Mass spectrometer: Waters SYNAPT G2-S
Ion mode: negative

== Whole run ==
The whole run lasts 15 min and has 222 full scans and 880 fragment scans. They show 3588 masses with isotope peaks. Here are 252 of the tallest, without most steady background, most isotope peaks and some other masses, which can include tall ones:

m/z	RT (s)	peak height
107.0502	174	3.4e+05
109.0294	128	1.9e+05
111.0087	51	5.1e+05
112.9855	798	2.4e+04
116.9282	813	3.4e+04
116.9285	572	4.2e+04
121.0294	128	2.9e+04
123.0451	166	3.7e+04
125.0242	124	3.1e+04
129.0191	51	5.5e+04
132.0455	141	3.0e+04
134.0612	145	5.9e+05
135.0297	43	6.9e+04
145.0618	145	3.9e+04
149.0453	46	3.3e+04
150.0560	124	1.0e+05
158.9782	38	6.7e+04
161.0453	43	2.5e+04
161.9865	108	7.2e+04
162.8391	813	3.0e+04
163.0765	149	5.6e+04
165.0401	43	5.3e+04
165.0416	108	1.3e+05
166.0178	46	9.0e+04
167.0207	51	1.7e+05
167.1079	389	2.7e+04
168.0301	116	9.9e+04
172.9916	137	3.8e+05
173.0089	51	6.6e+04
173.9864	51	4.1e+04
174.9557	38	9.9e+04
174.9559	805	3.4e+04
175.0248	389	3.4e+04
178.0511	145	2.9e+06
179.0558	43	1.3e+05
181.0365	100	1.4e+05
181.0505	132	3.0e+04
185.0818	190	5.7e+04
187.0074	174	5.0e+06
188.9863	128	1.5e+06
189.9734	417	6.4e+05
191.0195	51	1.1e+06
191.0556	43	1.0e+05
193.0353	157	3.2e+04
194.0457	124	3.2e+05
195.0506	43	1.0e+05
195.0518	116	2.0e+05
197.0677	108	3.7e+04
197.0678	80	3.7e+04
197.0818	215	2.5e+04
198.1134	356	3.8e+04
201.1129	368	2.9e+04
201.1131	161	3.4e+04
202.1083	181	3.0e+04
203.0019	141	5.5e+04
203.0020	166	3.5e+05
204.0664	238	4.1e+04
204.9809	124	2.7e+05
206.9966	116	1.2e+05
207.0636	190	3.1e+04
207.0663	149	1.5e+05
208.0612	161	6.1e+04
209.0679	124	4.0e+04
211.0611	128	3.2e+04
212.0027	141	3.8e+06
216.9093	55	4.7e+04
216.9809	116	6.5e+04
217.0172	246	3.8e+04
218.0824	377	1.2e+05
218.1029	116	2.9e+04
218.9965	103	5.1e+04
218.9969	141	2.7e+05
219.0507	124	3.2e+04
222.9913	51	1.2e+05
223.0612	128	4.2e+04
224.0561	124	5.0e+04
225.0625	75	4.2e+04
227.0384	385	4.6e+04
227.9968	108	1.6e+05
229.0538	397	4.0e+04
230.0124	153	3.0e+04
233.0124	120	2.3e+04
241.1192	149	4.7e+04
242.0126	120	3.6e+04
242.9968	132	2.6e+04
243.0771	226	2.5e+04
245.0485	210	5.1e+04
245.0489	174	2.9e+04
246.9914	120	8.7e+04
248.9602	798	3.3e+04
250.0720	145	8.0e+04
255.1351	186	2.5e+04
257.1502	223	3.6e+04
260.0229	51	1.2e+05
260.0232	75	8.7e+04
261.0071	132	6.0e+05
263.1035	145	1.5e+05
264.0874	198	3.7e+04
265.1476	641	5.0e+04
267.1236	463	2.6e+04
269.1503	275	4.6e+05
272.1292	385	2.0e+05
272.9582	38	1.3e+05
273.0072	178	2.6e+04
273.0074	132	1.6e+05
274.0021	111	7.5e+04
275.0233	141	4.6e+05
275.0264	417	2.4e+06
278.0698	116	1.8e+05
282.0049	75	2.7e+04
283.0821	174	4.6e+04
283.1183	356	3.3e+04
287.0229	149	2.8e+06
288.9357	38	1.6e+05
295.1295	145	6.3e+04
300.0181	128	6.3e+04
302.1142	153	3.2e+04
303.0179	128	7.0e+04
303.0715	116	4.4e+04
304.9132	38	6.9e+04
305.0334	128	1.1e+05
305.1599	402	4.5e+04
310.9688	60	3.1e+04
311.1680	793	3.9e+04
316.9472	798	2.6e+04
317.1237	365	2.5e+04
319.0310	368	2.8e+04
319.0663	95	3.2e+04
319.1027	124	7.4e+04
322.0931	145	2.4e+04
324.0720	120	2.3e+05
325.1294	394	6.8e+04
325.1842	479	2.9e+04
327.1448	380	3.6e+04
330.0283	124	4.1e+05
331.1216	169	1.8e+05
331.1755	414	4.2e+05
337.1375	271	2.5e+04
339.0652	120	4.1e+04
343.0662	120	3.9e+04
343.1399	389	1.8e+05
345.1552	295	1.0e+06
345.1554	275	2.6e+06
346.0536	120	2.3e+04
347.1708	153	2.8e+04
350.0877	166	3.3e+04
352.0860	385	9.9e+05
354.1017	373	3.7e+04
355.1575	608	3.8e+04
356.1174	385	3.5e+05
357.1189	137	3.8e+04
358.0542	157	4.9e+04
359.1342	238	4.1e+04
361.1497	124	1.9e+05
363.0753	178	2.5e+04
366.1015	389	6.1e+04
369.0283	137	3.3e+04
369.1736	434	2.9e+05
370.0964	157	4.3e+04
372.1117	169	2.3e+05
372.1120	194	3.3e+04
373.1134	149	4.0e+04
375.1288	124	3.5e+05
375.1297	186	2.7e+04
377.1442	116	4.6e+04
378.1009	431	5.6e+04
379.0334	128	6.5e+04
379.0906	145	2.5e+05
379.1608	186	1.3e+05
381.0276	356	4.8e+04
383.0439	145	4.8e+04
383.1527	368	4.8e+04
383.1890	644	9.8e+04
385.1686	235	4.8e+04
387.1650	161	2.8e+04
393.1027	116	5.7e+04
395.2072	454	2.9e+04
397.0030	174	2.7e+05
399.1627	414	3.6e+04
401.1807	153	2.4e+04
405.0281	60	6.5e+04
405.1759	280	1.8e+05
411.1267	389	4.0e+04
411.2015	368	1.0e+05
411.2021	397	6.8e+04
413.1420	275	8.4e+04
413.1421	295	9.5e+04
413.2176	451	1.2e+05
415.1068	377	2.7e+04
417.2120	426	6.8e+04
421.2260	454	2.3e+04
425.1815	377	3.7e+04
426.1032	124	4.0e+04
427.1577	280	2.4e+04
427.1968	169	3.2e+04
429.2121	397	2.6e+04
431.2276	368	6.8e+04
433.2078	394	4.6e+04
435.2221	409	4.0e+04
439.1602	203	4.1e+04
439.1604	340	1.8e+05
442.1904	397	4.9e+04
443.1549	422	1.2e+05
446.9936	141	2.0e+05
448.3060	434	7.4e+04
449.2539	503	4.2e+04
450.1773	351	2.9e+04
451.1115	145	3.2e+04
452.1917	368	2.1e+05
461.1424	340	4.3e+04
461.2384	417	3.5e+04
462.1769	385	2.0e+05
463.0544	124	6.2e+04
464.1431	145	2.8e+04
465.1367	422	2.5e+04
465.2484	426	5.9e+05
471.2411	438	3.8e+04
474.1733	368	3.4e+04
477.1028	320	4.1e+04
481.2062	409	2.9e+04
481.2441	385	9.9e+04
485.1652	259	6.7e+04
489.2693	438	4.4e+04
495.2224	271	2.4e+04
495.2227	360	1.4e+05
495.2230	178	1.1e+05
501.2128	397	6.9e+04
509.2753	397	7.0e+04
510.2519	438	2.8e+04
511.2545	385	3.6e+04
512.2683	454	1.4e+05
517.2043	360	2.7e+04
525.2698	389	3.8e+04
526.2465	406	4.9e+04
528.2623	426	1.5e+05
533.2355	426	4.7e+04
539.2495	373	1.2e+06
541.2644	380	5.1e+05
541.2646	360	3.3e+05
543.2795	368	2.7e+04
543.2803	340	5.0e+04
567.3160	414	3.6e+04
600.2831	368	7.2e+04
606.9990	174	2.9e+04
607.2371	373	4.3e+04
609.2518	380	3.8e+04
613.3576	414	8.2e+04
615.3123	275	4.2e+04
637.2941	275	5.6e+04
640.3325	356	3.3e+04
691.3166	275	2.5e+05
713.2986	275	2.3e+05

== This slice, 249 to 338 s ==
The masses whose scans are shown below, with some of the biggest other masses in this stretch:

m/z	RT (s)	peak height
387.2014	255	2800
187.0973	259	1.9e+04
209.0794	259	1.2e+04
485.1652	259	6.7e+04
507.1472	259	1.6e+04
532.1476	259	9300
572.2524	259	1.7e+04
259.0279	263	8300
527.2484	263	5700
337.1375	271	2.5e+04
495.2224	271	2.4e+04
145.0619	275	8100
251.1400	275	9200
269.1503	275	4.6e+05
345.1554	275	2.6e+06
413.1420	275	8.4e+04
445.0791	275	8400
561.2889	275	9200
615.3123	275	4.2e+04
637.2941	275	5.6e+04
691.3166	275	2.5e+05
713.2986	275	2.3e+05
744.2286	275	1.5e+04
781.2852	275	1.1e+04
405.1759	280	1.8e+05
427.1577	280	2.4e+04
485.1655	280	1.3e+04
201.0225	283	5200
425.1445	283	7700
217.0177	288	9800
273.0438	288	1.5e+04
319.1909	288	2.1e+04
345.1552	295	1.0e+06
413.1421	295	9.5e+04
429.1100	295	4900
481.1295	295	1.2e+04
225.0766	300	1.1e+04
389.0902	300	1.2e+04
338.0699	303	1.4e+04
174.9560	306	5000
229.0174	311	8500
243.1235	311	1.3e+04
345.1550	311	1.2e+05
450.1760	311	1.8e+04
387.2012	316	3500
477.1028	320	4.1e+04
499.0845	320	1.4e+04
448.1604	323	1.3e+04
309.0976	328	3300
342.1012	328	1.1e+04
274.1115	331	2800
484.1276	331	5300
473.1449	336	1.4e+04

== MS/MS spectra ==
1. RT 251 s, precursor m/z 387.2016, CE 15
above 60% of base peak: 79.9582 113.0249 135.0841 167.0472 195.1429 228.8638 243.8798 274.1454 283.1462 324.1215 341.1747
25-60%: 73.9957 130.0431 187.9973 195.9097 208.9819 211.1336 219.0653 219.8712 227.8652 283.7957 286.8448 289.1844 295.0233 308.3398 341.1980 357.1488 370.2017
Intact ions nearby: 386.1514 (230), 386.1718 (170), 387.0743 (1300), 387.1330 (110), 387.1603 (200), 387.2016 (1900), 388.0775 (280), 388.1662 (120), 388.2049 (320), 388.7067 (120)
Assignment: Ion formula probably C19H31O8-. Much of the strong signal is not assigned to this ion. The spectrum may be mixed.

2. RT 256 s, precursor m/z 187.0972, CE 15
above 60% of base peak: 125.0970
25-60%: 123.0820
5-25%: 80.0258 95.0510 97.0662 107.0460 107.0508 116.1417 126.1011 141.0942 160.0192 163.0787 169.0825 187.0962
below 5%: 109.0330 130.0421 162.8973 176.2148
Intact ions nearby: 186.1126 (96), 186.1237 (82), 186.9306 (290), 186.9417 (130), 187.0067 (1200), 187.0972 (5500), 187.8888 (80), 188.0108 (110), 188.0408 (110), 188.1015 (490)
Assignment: Formula C9H16O4, ion [M-H]-. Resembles Azelaic acid (O=C(O)CCCCCCCC(=O)O) but not peak for peak; possibly an isomer. Lipid shorthand: FA 9:1;O2. (Lipids and lipid-like molecules > Fatty Acyls).
Fragment ions:
- 95.0510 C6H7O- (loss of C3H8O3)
- 97.0662 C6H9O- (loss of C3H6O3)
- 123.0820 C8H11O- (loss of CH2O2 + H2O)
- 125.0970 C8H13O- (loss of CH2O3)
- 187.0962 C9H15O4- precursor

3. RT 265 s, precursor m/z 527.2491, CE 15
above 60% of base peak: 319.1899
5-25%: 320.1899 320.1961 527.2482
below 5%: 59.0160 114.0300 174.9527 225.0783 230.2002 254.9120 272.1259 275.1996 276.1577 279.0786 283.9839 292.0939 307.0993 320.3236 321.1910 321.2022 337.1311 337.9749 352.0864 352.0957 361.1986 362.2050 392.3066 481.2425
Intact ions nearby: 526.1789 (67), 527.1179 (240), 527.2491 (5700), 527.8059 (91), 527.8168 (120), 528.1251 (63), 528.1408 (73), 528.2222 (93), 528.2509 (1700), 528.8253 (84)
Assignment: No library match. Tentative formulas, best first: C27H35N4O7-, score 0.12.

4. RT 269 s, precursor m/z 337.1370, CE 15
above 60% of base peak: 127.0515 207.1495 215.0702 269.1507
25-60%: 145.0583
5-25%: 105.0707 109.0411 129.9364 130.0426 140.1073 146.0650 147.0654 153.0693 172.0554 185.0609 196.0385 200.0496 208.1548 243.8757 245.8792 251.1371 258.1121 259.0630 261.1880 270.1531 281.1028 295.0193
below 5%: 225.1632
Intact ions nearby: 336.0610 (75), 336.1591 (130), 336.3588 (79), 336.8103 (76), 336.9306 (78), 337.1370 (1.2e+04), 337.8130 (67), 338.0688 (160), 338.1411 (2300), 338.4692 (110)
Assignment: Likely formula C13H22N2O4 ([M-H+HCOONa]-, ion C14H22N2NaO6-). Confidence 0.92. Likely class: Carboxylic acids and derivatives. Another ion of the same compound would help confirm this.
Fragment ions:
- 105.0707 C8H9-
- 109.0411 C5H5N2O-
- 127.0515 C5H7N2O2-
- 140.1073 C8H14NO- (loss of C6H8NNaO5)
- 145.0583 C3H10N2NaO3- (loss of C11H12O3)
- 185.0609 C12H9O2-
- 251.1371 C11H20N2NaO3- (loss of C3H2O3)
- 258.1121 C13H17NNaO3- (loss of CH5NO3)

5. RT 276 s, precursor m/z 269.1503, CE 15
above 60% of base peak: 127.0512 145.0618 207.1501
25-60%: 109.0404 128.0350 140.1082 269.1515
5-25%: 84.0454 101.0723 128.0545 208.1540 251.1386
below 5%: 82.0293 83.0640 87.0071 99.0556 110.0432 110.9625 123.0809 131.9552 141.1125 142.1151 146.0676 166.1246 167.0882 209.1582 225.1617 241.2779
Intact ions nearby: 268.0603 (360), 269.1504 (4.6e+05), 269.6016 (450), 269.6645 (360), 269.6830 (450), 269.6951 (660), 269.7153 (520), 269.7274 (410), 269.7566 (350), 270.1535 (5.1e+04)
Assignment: Comes out with scan 4, and together they fit one molecule, C13H22N2O4, as [M-H+HCOONa]- there and [M-H]- here. The ion is then C13H21N2O4-.
Fragment ions:
- 84.0454 C4H6NO- (loss of C9H15NO3)
- 101.0723 C4H9N2O- (loss of C9H12O3)
- 109.0404 C5H5N2O- (loss of C8H16O3)
- 127.0512 C5H7N2O2- (loss of C8H14O2)
- 128.0350 C5H6NO3- (loss of C8H15NO)
- 140.1082 C8H14NO- (loss of C5H7NO3)
- 145.0618 C5H9N2O3- (loss of C8H12O)
- 166.1246 C10H16NO- (loss of C3H5NO3)
- 207.1501 C12H19N2O- (loss of CH2O3)
- 251.1386 C13H19N2O3- (loss of H2O)
- 269.1515 C13H21N2O4- precursor

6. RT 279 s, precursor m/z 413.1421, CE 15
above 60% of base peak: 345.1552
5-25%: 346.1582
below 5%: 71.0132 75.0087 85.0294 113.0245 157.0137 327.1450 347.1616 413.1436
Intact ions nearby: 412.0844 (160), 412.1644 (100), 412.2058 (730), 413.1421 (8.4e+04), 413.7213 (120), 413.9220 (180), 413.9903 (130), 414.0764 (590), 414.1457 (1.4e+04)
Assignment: Likely formula C16H26O8 ([M-H+HCOONa]-, ion C17H26NaO10-). Another ion of the same compound would help confirm this. Confidence 0.90.
Fragment ions:
- 113.0245 C5H5O3-
- 413.1436 C17H26NaO10- precursor

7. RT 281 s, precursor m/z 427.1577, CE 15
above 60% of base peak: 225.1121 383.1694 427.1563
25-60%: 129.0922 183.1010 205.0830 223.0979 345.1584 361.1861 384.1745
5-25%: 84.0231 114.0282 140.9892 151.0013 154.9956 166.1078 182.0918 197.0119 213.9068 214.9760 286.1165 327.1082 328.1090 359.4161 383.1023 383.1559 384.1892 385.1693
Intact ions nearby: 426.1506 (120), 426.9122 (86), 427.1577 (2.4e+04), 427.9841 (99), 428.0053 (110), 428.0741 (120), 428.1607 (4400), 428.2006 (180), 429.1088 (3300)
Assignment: Ion formula probably C18H28NaO10-. Another ion of the same compound would help confirm this. Confidence 0.78.
Fragment ions:
- 129.0922 C7H13O2-
- 151.0013 C5H4NaO4-
- 154.9956 C4H4NaO5-
- 183.1010 C8H16NaO3-
- 205.0830 C10H14NaO3-
- 223.0979 C12H15O4-
- 345.1584 C16H25O8- (loss of C2H3NaO2)
- 383.1694 C17H28NaO8- (loss of CO2)
- 427.1563 C18H28NaO10- precursor

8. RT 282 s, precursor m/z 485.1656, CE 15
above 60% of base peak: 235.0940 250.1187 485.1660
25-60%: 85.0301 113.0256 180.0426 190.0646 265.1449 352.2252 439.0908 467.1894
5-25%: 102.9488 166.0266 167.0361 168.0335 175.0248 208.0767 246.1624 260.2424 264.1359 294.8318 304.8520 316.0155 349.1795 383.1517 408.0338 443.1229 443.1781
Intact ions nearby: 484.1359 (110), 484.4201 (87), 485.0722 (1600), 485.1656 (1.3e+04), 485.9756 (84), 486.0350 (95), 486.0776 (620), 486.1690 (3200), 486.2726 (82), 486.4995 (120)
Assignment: Ion formula probably C22H29O12-. Much of the strong signal is not assigned to this ion.

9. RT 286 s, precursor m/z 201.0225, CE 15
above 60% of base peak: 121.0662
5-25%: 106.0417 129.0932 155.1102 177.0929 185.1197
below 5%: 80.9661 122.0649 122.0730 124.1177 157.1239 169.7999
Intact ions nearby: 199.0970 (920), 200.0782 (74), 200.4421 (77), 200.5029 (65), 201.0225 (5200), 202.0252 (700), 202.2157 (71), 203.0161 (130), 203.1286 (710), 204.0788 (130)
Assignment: Likely formula C8H10O4S ([M-H]-, ion C8H9O4S-). Confidence 0.92. Likely class: Organic sulfuric acids and derivatives. This scan alone may not settle the call.
Fragment ions:
- 80.9661 HO3S- (loss of C8H8O)
- 121.0662 C8H9O- (loss of SO3)
Possible structures for C8H10O4S [M-H]- (probability):
- 3-ethylphenyl sulfate, CCc1cccc(OS(=O)(=O)O)c1: 14%
- 4-ethylphenyl hydrogen sulfate, CCc1ccc(OS(=O)(=O)O)cc1: 12%
- other: 74%

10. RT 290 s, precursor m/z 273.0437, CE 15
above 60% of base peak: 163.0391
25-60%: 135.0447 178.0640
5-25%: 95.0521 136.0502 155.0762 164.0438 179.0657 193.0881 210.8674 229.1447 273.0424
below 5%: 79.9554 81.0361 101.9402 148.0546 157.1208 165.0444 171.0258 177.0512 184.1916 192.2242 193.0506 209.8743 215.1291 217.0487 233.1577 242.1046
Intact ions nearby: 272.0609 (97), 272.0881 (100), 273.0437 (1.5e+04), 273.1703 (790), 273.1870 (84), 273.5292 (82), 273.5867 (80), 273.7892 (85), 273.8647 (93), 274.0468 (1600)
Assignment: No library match. Tentative formulas, best first: C11H13O6S-, score 0.70. Top candidate: [M-H]- of C11H14O6S. If C11H13O6S-: peaks explained: 193.0881 C11H13O3-, 193.0506 C10H9O4-, 163.0391 C9H7O3-, 135.0447 C8H7O2-. Neutral losses: SO3 to 193.0881.

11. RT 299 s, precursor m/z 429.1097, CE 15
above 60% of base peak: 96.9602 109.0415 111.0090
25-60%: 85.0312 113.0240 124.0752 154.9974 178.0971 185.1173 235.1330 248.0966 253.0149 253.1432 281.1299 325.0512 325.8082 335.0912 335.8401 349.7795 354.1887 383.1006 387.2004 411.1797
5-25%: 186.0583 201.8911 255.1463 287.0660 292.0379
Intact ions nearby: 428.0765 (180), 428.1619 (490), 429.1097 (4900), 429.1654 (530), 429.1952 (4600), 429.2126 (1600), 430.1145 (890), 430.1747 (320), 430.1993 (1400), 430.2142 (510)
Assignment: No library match. Tentative formulas, best first: C16H21N4O8S-, score 0.09. The spectrum may be mixed.

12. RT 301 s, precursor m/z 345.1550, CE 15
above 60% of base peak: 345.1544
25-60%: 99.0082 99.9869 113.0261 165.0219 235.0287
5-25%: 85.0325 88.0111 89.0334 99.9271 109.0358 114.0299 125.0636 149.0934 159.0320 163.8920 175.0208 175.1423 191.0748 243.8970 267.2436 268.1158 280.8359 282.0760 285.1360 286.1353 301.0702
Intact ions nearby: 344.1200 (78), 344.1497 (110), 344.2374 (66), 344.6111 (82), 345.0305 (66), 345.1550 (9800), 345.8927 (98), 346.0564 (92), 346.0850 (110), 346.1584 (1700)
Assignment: Ion formula probably C16H25O8-. Much of the strong signal is not assigned to this ion.

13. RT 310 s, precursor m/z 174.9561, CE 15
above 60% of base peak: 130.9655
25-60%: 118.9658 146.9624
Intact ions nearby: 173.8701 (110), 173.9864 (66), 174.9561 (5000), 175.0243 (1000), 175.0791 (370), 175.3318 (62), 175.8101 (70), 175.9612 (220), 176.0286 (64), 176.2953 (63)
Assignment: The ion is CH5O6P2-. This scan alone may not settle the call.

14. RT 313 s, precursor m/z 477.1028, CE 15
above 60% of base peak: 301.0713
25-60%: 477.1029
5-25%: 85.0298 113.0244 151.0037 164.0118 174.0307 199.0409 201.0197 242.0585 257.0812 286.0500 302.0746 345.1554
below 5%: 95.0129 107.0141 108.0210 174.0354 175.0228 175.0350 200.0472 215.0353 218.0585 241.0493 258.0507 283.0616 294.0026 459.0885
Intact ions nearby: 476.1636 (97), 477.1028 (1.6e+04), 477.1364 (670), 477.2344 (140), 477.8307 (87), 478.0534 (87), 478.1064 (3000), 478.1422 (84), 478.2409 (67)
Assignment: Likely formula C22H22O12 ([M-H]-, ion C22H21O12-). Confidence 0.92. Likely class: Flavonoids.
Fragment ions:
- 85.0298 C4H5O2-
- 113.0244 C5H5O3-
- 199.0409 C12H7O3-
- 241.0493 C14H9O4-
- 257.0812 C15H13O4-
- 301.0713 C16H13O6- (loss of C6H8O6)
- 477.1029 C22H21O12- precursor
Possible structures for C22H22O12 [M-H]- (probability):
- Hesperetin 7-O-glucuronide, COc1ccc(C2CC(=O)c3c(O)cc(OC4OC(C(=O)O)C(O)C(O)C4O)cc3O2)cc1O: 10%
- other: 90%

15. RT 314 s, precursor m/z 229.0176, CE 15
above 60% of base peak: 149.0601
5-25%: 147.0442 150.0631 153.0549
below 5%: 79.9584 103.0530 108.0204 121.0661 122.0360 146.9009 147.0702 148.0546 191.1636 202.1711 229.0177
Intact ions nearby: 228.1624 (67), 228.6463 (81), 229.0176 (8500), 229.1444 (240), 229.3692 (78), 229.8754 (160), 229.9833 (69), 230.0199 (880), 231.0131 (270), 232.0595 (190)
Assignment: Likely formula C9H10O5S ([M-H]-, ion C9H9O5S-). Confidence 0.97. Likely class: Organic sulfuric acids and derivatives.
Fragment ions:
- 147.0442 C9H7O2- (loss of H2O3S)
- 149.0601 C9H9O2- (loss of SO3)
- 153.0549 C8H9O3- (loss of CO2S)
- 229.0177 C9H9O5S- precursor
Possible structures for C9H10O5S [M-H]- (probability):
- [2-hydroxy-5-(prop-2-en-1-yl)phenyl]oxidanesulfonic acid, C=CCc1ccc(O)c(OS(=O)(=O)O)c1: 14%
- 4-allylpyrocatechol sulfate, C=CCc1ccc(OS(=O)(=O)O)c(O)c1: 7%
- other: 79%

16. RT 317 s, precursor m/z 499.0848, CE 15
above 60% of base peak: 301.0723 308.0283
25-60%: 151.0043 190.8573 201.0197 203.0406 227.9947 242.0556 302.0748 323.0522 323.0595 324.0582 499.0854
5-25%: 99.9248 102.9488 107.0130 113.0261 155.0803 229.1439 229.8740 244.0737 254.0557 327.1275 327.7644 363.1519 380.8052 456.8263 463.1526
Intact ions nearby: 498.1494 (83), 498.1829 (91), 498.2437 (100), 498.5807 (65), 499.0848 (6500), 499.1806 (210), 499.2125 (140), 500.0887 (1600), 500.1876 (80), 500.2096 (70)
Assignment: Comes out with scan 14, and the two masses fit one molecule, C22H22O12, as [M-H]- there and [M+Na-2H]- here. The ion is then C22H20NaO12-.

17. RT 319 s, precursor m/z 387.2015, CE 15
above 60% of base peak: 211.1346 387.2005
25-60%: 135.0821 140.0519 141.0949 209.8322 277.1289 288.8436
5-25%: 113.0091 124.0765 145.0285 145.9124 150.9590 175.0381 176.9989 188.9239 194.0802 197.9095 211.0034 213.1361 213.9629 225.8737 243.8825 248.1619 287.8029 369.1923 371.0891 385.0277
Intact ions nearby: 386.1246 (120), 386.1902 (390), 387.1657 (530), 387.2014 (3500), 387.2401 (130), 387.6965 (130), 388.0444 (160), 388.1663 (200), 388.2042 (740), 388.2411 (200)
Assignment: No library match. No confident formula. Neutral losses: H2O to 369.1923.

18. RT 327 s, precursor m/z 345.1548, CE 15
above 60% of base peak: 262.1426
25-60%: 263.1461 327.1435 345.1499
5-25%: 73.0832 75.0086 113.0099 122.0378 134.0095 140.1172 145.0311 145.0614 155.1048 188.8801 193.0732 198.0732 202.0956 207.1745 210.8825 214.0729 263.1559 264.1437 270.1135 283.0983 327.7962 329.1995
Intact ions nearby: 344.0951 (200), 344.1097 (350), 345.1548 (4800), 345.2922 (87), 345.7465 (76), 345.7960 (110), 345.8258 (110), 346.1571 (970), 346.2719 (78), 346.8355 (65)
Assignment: Likely formula C16H26O8 ([M-H]-, ion C16H25O8-). This scan alone may not settle the call. Confidence 0.70.
Fragment ions:
- 75.0086 C2H3O3-
- 193.0732 C7H13O6- (loss of C9H12O2)
- 327.1435 C16H23O7- (loss of H2O)

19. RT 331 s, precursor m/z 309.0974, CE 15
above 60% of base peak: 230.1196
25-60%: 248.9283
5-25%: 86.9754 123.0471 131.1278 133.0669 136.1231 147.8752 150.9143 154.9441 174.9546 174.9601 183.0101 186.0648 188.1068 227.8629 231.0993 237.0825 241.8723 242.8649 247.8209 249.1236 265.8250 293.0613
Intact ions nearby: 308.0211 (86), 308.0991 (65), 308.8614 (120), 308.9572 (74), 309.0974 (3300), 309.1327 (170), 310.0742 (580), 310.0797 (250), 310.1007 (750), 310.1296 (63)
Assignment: Ion formula probably C15H17O7-. Another ion of the same compound would help confirm this. Much of the strong signal is not assigned to this ion.

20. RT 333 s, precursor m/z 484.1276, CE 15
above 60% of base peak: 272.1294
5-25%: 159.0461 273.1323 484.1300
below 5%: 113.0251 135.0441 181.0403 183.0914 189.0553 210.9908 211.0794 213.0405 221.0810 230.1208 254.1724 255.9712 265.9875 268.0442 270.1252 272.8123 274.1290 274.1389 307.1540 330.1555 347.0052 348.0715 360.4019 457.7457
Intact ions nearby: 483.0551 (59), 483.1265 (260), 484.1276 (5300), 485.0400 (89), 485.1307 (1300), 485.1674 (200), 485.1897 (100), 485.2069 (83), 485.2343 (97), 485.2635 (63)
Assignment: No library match. Tentative formulas, best first: C21H26NO10S-, score 0.59. Top candidate: [M-H]- of C21H27NO10S. If C21H26NO10S-: peaks explained: 272.1294 C16H18NO3-, 159.0461 C10H7O2-.

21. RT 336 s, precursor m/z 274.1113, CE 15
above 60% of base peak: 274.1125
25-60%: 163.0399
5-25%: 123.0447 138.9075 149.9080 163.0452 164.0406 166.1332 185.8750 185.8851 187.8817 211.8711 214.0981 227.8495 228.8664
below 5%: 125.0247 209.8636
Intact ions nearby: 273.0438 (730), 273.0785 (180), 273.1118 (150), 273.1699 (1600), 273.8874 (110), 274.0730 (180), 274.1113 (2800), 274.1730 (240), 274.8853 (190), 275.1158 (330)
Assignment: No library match. Tentative formulas, best first: C12H20NO4S-, score 0.12.

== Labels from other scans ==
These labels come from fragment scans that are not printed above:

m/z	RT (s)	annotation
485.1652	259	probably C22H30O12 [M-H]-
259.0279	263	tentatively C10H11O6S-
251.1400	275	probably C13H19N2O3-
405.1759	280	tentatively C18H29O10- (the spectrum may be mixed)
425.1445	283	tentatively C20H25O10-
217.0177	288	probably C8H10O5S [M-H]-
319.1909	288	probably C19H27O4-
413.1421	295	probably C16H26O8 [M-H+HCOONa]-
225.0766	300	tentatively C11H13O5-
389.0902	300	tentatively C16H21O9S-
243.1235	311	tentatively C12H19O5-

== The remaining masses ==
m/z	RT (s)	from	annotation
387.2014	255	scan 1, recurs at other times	tentatively C19H31O8- (the spectrum may be mixed) (perhaps background, or a peak's tail)
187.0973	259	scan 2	tentatively Azelaic acid or an isomer, C9H16O4 [M-H]-
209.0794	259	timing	probably [M+Na-2H]- of the molecule that gives 187.0973 (tentatively Azelaic acid or an isomer)
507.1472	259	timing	probably [M+Na-2H]- of the molecule that gives 485.1652 (C22H30O12)
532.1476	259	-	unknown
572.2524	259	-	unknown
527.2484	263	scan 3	unknown
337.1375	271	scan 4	probably C13H22N2O4 [M-H+HCOONa]-
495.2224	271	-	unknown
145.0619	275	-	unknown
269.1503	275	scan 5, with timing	probably [M-H]- of the molecule that gives 337.1375 (C13H22N2O4)
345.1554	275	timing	probably [M-H]- of the molecule that gives 413.1420 (C16H26O8)
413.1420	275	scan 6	probably C16H26O8 [M-H+HCOONa]-
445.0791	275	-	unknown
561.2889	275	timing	probably [2M+Na-2H]- of the molecule that gives 337.1375 (C13H22N2O4)
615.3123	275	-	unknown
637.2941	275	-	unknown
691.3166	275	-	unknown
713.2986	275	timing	probably [2M+Na-2H]- of the molecule that gives 413.1420 (C16H26O8)
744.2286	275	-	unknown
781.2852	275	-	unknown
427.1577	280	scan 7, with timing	probably [M-H+CH3COONa]- of the molecule that gives 405.1759 (tentatively C16H26O8)
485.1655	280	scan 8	tentatively C22H29O12- (the spectrum may be mixed)
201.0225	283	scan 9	probably C8H10O4S [M-H]-
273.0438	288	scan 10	unknown
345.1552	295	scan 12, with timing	probably [M-H]- of the molecule that gives 413.1421 (C16H26O8)
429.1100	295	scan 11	unknown
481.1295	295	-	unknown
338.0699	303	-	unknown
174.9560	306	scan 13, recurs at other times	probably CH5O6P2- (perhaps background, or a peak's tail)
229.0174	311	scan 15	probably C9H10O5S [M-H]-
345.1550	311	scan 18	probably C16H26O8 [M-H]-
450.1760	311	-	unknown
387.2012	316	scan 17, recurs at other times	unknown (perhaps background, or a peak's tail)
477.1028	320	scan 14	probably C22H22O12 [M-H]-
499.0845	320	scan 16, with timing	probably [M+Na-2H]- of the molecule that gives 477.1028 (C22H22O12)
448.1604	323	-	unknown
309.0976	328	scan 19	tentatively C15H17O7- (the spectrum may be mixed)
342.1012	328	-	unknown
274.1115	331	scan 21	unknown
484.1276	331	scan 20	unknown
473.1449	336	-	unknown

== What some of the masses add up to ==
- At 259 s, 2 masses probably come from one molecule, tentatively Azelaic acid or an isomer (C9H16O4): 187.0973 [M-H]- and 209.0794 [M+Na-2H]-.
- At 259 s, 2 masses probably come from one molecule, C22H30O12: 485.1652 [M-H]- and 507.1472 [M+Na-2H]-.
- At 271 s, 3 masses probably come from one molecule, C13H22N2O4: 337.1375 [M-H+HCOONa]-, 269.1503 [M-H]- and 561.2889 [2M+Na-2H]-.
- At 275 s, 3 masses probably come from one molecule, C16H26O8: 413.1420 [M-H+HCOONa]-, 345.1554 [M-H]- and 713.2986 [2M+Na-2H]-.
- At 280 s, 2 masses probably come from one molecule, C16H26O8: 405.1759 [M+CH3COO]- and 427.1577 [M-H+CH3COONa]-.
- At 295 s, 2 masses probably come from one molecule, C16H26O8: 413.1421 [M-H+HCOONa]- and 345.1552 [M-H]-.
- At 320 s, 2 masses probably come from one molecule, C22H22O12: 477.1028 [M-H]- and 499.0845 [M+Na-2H]-.